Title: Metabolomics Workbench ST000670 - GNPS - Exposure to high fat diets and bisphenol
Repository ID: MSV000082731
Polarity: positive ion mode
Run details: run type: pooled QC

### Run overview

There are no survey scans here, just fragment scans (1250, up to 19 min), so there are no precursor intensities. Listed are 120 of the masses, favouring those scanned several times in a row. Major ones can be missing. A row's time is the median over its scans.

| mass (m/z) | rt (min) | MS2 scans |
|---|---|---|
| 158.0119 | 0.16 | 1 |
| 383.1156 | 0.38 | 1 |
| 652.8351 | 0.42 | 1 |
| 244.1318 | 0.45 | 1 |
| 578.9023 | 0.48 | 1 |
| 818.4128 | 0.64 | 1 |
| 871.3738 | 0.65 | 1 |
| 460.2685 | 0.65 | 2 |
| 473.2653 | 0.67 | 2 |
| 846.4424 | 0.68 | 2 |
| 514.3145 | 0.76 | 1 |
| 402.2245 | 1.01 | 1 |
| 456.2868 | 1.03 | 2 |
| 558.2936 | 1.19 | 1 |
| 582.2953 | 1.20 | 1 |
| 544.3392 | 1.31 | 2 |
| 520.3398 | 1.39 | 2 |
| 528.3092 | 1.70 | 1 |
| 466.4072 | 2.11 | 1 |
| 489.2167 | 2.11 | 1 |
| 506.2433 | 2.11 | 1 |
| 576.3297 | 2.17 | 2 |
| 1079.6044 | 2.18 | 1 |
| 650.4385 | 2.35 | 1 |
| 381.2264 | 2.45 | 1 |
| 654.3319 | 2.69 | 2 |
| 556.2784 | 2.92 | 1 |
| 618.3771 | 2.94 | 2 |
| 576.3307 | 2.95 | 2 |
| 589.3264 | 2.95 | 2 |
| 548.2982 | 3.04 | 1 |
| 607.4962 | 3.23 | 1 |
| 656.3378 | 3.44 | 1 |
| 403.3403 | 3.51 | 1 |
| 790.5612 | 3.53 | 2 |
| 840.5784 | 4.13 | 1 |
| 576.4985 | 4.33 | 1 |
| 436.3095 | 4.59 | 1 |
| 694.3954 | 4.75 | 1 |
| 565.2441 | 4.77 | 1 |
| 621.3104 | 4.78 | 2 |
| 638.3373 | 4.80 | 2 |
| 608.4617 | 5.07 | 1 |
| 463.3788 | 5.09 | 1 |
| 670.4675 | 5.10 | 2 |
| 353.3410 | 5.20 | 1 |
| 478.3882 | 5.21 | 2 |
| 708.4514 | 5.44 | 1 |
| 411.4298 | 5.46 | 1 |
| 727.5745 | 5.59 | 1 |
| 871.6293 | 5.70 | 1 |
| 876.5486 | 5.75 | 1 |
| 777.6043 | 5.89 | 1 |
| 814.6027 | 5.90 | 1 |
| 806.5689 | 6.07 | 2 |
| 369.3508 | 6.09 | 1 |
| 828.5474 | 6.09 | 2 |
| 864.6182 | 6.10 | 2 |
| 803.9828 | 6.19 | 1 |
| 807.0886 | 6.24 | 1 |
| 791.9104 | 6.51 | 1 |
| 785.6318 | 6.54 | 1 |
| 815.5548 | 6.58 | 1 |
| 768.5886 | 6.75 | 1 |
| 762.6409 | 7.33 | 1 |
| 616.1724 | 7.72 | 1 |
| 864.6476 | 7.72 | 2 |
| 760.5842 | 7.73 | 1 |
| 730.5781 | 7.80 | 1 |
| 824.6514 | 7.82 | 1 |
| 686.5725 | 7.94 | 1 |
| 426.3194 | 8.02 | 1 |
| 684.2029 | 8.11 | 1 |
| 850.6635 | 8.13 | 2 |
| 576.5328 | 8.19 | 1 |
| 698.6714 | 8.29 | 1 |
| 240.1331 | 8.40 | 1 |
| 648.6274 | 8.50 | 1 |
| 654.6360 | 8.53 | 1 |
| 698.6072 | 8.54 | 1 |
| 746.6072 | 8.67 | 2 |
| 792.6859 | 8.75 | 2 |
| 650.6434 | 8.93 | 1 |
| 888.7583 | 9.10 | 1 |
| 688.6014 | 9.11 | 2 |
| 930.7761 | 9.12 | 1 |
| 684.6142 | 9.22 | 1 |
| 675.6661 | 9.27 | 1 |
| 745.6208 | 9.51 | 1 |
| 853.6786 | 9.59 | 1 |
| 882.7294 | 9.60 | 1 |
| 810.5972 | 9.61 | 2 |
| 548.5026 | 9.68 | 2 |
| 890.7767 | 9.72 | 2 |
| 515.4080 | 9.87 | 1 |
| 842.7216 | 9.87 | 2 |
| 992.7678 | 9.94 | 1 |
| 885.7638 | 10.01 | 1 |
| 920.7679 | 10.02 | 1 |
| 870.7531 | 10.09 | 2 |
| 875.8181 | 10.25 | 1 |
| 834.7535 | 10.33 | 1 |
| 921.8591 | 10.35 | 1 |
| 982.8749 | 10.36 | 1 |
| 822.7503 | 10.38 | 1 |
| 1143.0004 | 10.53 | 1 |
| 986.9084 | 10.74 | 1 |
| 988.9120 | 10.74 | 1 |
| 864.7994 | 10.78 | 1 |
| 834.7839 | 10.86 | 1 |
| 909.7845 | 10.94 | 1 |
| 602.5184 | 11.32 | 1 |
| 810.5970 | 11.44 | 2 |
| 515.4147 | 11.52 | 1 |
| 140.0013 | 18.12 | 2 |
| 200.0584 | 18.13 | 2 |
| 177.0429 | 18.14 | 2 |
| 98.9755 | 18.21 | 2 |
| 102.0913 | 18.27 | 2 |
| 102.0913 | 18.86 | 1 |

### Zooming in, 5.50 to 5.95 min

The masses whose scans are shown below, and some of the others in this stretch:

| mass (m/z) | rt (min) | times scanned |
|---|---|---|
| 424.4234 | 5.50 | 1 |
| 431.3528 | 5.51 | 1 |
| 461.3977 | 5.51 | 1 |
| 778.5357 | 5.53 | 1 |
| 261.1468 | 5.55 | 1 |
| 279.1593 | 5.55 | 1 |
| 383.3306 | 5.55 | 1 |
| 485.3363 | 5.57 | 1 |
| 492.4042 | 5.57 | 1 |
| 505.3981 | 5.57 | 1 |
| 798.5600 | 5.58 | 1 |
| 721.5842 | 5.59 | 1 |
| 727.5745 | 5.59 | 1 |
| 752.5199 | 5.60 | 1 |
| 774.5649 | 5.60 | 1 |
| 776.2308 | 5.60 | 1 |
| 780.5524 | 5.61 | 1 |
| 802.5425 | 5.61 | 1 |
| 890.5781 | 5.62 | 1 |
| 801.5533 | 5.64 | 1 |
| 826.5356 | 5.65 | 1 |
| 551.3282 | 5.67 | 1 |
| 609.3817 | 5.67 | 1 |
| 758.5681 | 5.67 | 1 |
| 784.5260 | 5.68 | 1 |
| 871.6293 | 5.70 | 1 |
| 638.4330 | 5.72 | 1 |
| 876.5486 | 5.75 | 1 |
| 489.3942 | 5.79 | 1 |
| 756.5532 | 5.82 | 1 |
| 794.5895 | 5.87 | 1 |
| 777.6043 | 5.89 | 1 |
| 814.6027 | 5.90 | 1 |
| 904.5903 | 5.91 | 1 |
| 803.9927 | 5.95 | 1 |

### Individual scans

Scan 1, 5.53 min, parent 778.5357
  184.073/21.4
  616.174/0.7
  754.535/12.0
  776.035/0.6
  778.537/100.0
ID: C44H77NO8P+; most likely C44H76NO8P as [M+H]+. No structure assigned. Confidence 0.97. Likely class: Glycerophospholipids.
Fragment ions:
  778.537: C44H77NO8P+ (precursor)
  184.073: C5H15NO4P+

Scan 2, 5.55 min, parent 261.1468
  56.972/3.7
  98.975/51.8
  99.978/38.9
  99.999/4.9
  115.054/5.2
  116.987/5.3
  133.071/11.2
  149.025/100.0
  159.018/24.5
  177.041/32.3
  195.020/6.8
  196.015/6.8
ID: Best ion formula, uncertain: C16H21O3+. This ion alone may not settle the call. Much of the strong signal is not assigned to this ion.

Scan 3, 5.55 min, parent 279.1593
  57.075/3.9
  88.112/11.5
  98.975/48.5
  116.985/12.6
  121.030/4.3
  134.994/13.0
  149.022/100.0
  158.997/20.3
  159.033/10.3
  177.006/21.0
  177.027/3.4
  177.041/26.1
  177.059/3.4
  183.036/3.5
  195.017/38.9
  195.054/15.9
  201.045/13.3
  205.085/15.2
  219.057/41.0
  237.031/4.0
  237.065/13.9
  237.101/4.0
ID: Composition C16H23O4+; not identified further. Much of the strong signal is not assigned to this ion.

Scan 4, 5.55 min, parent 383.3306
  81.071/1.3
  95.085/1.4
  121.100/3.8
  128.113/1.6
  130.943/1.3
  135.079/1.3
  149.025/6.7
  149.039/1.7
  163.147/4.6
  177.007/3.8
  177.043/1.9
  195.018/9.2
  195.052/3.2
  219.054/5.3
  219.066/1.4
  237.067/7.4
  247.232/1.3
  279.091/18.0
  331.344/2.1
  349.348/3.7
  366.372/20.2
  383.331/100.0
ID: Best ion formula, uncertain: C27H43O+. This spectrum alone may not be enough to confirm it.

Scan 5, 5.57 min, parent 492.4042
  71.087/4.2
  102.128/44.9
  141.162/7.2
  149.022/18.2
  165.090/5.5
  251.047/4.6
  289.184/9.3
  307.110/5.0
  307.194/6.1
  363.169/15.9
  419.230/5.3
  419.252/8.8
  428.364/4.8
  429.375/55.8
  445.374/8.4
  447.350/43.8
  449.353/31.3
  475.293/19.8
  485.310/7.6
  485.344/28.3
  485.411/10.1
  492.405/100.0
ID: Best ion formula, uncertain: C30H54NO4+.

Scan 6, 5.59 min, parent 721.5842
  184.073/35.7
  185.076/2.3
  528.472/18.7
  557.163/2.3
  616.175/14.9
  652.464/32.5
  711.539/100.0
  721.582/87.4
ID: Best ion formula, uncertain: C39H82N2O7P+. This scan alone may not settle the call. Much of the strong signal is not assigned to this ion.

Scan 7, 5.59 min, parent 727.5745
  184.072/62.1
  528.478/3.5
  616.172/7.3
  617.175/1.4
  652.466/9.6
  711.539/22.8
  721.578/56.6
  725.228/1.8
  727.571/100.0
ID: Level 3: SM 36:3;O2 | C41H79N2O6P | [M+H]+.
Fragment ions:
  727.571: C41H80N2O6P+ (precursor)
  528.478: C35H62NO2+

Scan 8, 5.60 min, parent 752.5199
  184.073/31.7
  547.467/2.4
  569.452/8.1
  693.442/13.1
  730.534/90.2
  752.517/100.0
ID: Best ion formula, uncertain: C40H76NNaO8P+. This scan alone may not settle the call.

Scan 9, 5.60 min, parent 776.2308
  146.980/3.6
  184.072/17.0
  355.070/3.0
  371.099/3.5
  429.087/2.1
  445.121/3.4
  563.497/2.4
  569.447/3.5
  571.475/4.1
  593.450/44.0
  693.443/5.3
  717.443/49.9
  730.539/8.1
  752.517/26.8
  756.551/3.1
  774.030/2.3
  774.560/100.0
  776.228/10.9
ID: Reads as siloxane background ion. This scan alone may not settle the call. Confidence 0.93.

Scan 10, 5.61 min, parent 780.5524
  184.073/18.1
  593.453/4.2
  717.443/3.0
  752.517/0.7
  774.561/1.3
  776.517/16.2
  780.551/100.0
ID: Composition C42H80NNaO8P+; not identified further. This ion alone may not settle the call. Confidence 0.92.
Fragment ions:
  780.551: C42H80NNaO8P+ (precursor)
  593.453: C32H66O7P+ loss of C10H14NNaO

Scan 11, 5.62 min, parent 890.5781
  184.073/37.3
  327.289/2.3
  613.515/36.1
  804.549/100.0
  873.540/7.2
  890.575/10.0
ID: Best ion formula, uncertain: C46H85NO13P+.

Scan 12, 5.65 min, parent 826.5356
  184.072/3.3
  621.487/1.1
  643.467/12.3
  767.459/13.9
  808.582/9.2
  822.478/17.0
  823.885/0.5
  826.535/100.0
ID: Composition C46H78NNaO8P+; not identified further. Confidence 0.96. Likely class: Glycerophospholipids.
Fragment ions:
  826.535: C46H78NNaO8P+ (precursor)
  767.459: C43H69NaO8P+ loss of C3H9N

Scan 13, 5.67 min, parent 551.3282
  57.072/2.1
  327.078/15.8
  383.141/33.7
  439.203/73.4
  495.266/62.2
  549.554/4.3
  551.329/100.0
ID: [M+H]+ of C34H47O4P; best candidate, uncertain: bis(2,4-ditert-butylphenyl) phenyl phosphate, CC(C)(C)c1ccc(OP(=O)(Oc2ccccc2)Oc2ccc(C(C)(C)C)cc2C(C)(C)C)c(C(C)(C)C)c1. Confidence 0.55. Likely class: Organic phosphoric acids and derivatives.
Ranked candidates for C34H47O4P [M+H]+:
  bis(2,4-ditert-butylphenyl) phenyl phosphate, CC(C)(C)c1ccc(OP(=O)(Oc2ccccc2)Oc2ccc(C(C)(C)C)cc2C(C)(C)C)c(C(C)(C)C)c1 (0.55)
  none of these (0.45)
Fragment ions:
  551.329: C34H48O4P+ (precursor)
  495.266: C30H40O4P+ loss of C4H8
  439.203: C26H32O4P+ loss of C8H16
  383.141: C22H24O4P+ loss of C12H24
  327.078: C18H16O4P+

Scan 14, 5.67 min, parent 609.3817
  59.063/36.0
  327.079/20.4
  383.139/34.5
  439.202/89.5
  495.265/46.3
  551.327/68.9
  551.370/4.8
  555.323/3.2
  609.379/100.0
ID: Best ion formula, uncertain: C36H54N2O4P+. This ion alone may not settle the call. Confidence 0.66.
Fragment ions:
  609.379: C36H54N2O4P+ (precursor)
  551.327: C34H48O4P+ loss of C2H6N2
  495.265: C30H40O4P+ loss of C6H14N2
  439.202: C26H32O4P+ loss of C10H22N2
  383.139: C22H24O4P+

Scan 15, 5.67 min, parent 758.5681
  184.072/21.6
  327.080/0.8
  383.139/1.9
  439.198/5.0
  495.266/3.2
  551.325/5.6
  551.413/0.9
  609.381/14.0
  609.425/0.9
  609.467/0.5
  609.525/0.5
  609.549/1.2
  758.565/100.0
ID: PC 34:2, C42H80NO8P, [M+H]+; phosphatidylcholine by its class-specific fragments. Sum composition; the individual chains are not resolved.
Fragment ions:
  758.565: C42H81NO8P+ (precursor)
  184.072: C5H15NO4P+

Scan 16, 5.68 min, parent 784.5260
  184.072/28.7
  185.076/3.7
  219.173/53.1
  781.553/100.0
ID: Best ion formula, uncertain: C48H70N3O6+.

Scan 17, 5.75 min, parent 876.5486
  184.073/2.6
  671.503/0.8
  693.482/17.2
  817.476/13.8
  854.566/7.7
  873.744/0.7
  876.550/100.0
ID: C50H80NNaO8P+; most likely C50H80NO8P as [M+Na]+. No structure assigned. Confidence 0.85. Likely class: Glycerophospholipids. This scan alone may not settle the call.
Fragment ions:
  876.550: C50H80NNaO8P+ (precursor)
  817.476: C47H71NaO8P+ loss of C3H9N

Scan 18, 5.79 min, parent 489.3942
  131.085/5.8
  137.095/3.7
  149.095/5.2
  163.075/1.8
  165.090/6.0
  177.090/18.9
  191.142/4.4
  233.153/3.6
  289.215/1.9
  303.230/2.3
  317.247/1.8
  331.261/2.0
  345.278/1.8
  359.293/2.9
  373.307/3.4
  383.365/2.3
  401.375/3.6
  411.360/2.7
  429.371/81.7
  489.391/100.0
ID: Composition C31H53O4+; not identified further. Confidence 0.98.
Fragment ions:
  489.391: C31H53O4+ (precursor)
  429.371: C29H49O2+ loss of C2H4O2
  401.375: C28H49O+ loss of C3H4O3
  233.153: C15H21O2+
  191.142: C13H19O+
  177.090: C11H13O2+
  149.095: C10H13O+
  137.095: C9H13O+
  131.085: C10H11+

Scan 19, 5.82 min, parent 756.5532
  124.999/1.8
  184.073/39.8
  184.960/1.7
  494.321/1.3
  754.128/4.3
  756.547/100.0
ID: Lipid: PC 34:3 (C42H78NO8P, [M+H]+). Only the total of carbons and double bonds is known.
Fragment ions:
  756.547: C42H79NO8P+ (precursor)
  184.073: C5H15NO4P+
  124.999: C2H6O4P+

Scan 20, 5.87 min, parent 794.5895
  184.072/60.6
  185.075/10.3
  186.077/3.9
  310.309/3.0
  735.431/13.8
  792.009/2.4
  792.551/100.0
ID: Best ion formula, uncertain: C42H85NO10P+.

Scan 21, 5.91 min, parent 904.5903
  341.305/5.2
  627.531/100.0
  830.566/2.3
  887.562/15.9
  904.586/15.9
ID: C47H87NO13P+; most likely C47H83O13P as [M+NH4]+. No structure assigned. Confidence 0.99. Likely class: Glycerophospholipids.
Fragment ions:
  904.586: C47H87NO13P+ (precursor)
  887.562: C47H84O13P+ loss of NH3
  627.531: C41H71O4+
  341.305: C21H41O3+

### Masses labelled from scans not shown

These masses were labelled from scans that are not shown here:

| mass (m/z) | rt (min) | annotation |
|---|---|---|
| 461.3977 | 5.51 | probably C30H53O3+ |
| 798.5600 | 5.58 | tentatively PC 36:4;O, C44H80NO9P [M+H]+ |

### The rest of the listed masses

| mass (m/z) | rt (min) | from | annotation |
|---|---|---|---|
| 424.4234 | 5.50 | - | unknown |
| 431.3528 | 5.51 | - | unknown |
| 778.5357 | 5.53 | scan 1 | probably C44H76NO8P [M+H]+ |
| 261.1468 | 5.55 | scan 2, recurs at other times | tentatively C16H21O3+ (the spectrum may be mixed) (perhaps background, or a peak's tail) |
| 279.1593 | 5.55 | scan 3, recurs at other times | probably C16H23O4+ (the spectrum may be mixed) (perhaps background, or a peak's tail) |
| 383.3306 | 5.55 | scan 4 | tentatively C27H43O+ |
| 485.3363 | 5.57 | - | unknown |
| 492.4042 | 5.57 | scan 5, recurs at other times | tentatively C30H54NO4+ (perhaps background, or a peak's tail) |
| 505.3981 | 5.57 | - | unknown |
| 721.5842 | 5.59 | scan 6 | tentatively C39H82N2O7P+ (the spectrum may be mixed) |
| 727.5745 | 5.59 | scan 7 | SM 36:3;O2, C41H79N2O6P [M+H]+ |
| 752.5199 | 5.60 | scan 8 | tentatively C40H76NNaO8P+ |
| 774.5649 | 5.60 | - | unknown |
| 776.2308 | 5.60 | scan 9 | probably a siloxane background ion |
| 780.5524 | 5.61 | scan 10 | probably C42H80NNaO8P+ |
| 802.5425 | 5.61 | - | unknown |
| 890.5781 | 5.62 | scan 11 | tentatively C46H85NO13P+ |
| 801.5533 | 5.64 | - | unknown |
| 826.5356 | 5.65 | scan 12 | C46H78NNaO8P+ |
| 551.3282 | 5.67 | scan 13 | tentatively bis(2,4-ditert-butylphenyl) phenyl phosphate, C34H47O4P [M+H]+, usually a lab contaminant |
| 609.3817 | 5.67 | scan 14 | tentatively C36H54N2O4P+ |
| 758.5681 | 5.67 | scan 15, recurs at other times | PC 34:2, C42H80NO8P [M+H]+ (perhaps background, or a peak's tail) |
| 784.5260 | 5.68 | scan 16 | tentatively C48H70N3O6+ |
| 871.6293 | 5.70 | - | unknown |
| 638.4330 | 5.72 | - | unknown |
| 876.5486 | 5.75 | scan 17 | probably C50H80NO8P [M+Na]+ |
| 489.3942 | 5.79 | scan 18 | C31H53O4+ |
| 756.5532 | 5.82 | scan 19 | PC 34:3, C42H78NO8P [M+H]+ |
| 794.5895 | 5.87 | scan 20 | tentatively C42H85NO10P+ |
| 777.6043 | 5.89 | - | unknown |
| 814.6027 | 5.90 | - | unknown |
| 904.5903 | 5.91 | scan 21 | probably C47H83O13P [M+NH4]+ |
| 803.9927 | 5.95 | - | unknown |